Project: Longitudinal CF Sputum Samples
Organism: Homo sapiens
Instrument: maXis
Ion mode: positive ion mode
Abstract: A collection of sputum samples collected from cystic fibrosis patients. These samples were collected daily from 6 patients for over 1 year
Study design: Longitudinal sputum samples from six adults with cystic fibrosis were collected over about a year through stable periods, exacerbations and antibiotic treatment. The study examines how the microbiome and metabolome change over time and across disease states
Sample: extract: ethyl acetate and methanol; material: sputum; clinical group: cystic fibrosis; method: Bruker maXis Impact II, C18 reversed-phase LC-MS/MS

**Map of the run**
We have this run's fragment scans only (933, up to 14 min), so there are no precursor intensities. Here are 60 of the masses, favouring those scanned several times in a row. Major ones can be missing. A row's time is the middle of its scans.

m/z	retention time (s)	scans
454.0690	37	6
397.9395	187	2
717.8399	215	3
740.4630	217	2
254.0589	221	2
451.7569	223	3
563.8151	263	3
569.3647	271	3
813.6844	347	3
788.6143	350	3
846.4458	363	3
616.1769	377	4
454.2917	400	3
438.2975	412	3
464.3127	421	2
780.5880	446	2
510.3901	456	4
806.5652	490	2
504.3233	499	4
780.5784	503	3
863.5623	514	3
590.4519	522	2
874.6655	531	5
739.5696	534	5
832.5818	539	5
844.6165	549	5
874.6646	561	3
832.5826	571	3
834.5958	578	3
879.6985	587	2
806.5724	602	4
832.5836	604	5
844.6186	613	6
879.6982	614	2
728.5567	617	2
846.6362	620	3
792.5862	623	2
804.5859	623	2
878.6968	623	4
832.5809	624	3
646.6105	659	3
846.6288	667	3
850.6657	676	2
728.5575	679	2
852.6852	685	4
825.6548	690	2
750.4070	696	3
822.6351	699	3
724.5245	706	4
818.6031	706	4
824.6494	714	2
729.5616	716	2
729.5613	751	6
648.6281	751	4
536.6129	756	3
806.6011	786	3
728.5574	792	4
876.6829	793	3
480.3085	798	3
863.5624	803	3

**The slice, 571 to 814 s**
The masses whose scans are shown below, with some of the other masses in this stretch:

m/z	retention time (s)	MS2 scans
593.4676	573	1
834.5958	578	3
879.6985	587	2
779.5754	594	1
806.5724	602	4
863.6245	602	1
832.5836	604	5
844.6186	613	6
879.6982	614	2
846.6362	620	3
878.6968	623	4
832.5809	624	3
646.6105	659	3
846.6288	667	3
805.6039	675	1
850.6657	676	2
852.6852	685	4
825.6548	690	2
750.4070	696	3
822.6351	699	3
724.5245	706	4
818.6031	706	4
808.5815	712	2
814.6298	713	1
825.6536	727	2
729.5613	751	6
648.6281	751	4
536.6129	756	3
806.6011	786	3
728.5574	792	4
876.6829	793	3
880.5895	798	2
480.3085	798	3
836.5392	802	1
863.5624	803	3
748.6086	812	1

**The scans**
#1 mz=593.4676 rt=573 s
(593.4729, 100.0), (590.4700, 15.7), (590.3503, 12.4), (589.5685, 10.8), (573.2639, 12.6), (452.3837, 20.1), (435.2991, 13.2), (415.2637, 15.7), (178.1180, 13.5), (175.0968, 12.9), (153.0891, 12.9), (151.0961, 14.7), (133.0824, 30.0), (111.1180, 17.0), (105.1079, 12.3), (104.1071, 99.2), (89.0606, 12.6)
Small ions: 151.0961 C6H15O4+, 104.1071 C5H14NO+. Commonly read as 104.1071 (choline), though other structures fit. No confident formula. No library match.

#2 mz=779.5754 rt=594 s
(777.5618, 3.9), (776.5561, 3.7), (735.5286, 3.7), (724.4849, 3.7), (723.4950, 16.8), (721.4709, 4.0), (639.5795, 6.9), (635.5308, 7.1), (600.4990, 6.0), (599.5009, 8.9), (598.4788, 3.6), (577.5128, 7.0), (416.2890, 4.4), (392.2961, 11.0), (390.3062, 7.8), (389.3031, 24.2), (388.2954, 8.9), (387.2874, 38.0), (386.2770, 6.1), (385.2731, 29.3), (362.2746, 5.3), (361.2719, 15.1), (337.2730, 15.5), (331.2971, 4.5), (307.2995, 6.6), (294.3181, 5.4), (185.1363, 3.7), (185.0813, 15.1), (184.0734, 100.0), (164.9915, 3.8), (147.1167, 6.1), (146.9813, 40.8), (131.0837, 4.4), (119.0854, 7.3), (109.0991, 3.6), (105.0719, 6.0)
Best ion formula, uncertain: C45H81NO7P+.

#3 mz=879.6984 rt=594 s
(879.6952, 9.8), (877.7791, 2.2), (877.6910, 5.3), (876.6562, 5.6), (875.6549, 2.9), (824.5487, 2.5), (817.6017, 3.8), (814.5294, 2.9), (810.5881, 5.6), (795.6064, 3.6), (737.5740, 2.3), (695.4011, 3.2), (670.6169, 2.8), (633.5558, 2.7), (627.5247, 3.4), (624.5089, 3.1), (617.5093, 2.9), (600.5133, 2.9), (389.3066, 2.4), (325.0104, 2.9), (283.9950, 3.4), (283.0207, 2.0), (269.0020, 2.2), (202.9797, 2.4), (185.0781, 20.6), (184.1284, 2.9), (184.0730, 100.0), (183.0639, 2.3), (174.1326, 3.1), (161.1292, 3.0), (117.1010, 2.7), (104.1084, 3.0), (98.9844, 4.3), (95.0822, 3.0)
Tentatively the lipid PC O-44:5 (C52H96NO7P, [M+H]+). The selected precursor is its M+1 isotope peak. Estimated probability 0.67.

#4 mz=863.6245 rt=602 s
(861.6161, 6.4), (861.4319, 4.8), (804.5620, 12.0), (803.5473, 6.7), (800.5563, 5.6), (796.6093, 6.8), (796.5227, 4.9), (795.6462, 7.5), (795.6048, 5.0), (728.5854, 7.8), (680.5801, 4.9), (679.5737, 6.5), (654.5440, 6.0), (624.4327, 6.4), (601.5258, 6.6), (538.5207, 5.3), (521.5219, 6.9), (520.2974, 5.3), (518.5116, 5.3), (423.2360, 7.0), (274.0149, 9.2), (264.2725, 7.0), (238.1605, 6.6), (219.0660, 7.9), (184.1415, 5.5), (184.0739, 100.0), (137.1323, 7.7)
Best ion formula, uncertain: C49H88N2O8P+.
Fragment ions:
  137.1323 C10H17+
  679.5737 C37H80N2O6P+
  800.5563 C47H79NO7P+

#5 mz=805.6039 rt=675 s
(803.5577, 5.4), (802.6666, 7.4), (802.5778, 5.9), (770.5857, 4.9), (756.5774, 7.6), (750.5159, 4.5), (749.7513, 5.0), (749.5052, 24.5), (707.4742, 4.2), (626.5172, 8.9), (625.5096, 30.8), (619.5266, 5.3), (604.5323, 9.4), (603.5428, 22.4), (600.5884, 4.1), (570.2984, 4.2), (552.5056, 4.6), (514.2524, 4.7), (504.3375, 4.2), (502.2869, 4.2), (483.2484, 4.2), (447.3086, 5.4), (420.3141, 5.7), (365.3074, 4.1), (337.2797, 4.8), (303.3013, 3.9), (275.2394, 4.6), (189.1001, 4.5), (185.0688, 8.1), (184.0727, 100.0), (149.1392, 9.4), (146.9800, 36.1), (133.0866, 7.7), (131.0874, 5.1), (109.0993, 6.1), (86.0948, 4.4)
Best ion formula, uncertain: C43H86N2O9P+.
Fragment ions:
  146.9800 C3HNO6+•
  185.0688 C4H14N2O4P+

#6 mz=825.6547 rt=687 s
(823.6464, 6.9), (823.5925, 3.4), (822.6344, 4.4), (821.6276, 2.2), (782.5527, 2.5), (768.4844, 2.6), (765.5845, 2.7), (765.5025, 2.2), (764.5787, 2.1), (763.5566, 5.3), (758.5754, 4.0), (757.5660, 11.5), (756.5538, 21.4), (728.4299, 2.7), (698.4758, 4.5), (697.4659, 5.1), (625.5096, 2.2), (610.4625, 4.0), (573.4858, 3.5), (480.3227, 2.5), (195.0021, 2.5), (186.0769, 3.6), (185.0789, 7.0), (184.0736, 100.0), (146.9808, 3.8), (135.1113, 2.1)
Probably PC O-40:4, C48H90NO7P, as [M+H]+. The selected precursor is its M+1 isotope peak. Estimated probability 0.75.

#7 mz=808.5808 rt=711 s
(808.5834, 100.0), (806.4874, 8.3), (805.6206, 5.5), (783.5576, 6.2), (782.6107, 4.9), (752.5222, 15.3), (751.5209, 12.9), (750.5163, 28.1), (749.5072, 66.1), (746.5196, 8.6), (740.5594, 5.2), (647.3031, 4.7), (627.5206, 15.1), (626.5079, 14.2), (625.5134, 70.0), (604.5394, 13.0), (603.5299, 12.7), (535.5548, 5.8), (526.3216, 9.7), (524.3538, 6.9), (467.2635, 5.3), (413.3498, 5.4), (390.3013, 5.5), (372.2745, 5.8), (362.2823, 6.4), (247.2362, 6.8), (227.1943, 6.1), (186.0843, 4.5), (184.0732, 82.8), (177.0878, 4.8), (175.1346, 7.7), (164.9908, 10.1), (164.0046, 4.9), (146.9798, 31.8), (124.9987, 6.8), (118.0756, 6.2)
The ion is C44H84NNaO8P+. Estimated probability 0.93. Class: Glycerophospholipids.
Fragment ions:
  177.0878 C9H14NaO2+
  372.2745 C20H38NO5+
  603.5299 C37H72NaO4+
  740.5594 C42H79NO7P+ (loss of C2H5NaO)
  749.5072 C41H75NaO8P+ (loss of C3H9N)
  750.5163 C41H76NaO8P+•
  808.5834 C44H84NNaO8P+ (precursor)

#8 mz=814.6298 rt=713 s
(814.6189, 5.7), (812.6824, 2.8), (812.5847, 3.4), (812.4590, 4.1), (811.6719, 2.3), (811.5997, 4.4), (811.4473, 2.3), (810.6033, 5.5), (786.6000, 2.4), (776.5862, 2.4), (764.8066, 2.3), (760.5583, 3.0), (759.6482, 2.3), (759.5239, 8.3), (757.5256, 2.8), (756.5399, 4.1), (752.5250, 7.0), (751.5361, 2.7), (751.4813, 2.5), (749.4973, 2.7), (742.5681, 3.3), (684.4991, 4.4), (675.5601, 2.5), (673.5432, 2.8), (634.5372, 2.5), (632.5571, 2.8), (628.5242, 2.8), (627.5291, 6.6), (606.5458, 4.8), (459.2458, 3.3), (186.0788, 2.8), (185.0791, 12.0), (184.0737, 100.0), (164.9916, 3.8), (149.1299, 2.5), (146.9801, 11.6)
[M+H]+ of PC 38:2, C46H88NO8P. Estimated probability 0.93.
Fragment ions:
  606.5458 C38H72NO4+

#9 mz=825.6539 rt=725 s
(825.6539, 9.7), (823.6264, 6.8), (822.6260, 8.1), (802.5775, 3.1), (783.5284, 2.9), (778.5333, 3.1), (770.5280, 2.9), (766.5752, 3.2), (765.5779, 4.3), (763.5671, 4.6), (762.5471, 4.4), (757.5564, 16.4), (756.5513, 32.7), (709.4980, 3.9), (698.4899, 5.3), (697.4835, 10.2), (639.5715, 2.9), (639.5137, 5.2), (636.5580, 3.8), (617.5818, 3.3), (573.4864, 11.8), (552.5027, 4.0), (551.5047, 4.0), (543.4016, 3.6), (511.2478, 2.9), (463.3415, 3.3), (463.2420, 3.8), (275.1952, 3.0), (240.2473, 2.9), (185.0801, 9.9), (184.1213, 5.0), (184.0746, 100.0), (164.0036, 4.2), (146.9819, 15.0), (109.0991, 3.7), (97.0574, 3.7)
Probably PC O-40:4, C48H90NO7P, as [M+H]+. The selected precursor is its M+1 isotope peak. Estimated probability 0.74.

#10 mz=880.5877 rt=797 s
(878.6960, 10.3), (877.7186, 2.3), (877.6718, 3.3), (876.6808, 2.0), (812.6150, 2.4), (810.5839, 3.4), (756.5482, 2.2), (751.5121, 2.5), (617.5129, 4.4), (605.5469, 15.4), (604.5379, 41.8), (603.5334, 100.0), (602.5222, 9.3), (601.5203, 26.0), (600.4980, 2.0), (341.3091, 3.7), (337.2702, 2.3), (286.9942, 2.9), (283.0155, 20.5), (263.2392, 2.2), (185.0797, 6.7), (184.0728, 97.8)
The ion is C45H87NO13P+. Estimated probability 0.92.
Fragment ions:
  185.0797 C9H13O4+
  283.0155 C15H8O4P+
  603.5334 C39H71O4+
  617.5129 C39H69O5+

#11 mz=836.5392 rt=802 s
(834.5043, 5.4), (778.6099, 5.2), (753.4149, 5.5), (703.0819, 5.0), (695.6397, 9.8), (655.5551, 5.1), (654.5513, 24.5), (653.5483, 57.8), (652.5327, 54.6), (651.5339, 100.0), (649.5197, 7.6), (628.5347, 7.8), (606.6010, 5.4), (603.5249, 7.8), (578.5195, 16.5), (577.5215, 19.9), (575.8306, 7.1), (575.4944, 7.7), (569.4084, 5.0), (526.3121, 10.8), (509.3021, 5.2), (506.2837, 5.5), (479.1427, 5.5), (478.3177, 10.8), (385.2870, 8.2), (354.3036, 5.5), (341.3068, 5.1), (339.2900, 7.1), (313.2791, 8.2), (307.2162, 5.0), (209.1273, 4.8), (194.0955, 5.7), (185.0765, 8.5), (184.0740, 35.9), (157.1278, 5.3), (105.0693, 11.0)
[M+H]+ of PS 40:6, C46H78NO10P (rule-based lipid annotation). Sum composition; the individual chains are not resolved.
Fragment ions:
  105.0693 C8H9+
  194.0955 C14H12N+
  339.2900 C21H39O3+
  385.2870 C22H42O3P+
  509.3021 C28H46O6P+
  526.3121 C24H49NO9P+
  577.5215 C40H67NO+•
  649.5197 C43H69O4+
  651.5339 C43H71O4+
  653.5483 C43H73O4+

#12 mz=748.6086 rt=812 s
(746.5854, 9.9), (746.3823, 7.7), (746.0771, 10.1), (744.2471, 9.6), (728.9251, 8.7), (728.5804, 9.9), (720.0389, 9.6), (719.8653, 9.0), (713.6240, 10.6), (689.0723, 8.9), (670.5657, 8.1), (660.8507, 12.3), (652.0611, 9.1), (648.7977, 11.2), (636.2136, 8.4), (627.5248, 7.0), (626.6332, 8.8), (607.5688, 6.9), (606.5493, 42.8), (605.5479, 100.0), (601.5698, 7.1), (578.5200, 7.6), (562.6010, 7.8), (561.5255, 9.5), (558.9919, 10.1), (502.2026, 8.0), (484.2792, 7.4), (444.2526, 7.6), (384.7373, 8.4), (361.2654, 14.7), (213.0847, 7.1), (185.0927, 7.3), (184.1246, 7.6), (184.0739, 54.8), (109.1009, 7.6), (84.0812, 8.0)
Small ions: 109.1009 C8H13+. No confident formula. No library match.

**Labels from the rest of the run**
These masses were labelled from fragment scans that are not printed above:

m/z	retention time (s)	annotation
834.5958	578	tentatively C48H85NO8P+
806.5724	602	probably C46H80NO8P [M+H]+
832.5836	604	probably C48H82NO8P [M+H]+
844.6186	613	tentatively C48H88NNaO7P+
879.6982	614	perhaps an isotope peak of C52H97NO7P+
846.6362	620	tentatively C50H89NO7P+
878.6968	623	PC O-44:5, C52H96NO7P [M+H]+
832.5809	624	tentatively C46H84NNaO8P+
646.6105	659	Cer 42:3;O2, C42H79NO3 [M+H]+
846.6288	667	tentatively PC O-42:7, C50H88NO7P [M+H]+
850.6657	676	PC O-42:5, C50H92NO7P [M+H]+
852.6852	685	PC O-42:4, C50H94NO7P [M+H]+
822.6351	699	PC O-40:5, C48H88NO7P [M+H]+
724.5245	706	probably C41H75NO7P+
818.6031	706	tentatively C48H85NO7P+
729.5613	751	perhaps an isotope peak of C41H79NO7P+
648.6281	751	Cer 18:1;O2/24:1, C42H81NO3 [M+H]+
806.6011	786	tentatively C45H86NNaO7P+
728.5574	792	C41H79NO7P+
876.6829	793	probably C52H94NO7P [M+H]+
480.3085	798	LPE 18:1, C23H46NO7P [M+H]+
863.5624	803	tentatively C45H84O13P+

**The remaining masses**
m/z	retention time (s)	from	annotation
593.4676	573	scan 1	unknown
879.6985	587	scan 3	perhaps an isotope peak of C52H97NO7P+
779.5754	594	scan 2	perhaps an isotope peak of C45H81NO7P+
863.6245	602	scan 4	tentatively C49H88N2O8P+
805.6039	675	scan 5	tentatively C43H86N2O9P+
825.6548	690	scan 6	perhaps an isotope peak of C48H91NO7P+
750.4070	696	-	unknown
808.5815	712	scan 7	C44H84NNaO8P+
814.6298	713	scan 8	PC 38:2, C46H88NO8P [M+H]+
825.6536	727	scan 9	perhaps an isotope peak of C48H91NO7P+
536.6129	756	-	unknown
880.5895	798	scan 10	C45H87NO13P+
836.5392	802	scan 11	PS 40:6, C46H78NO10P [M+H]+
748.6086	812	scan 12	unknown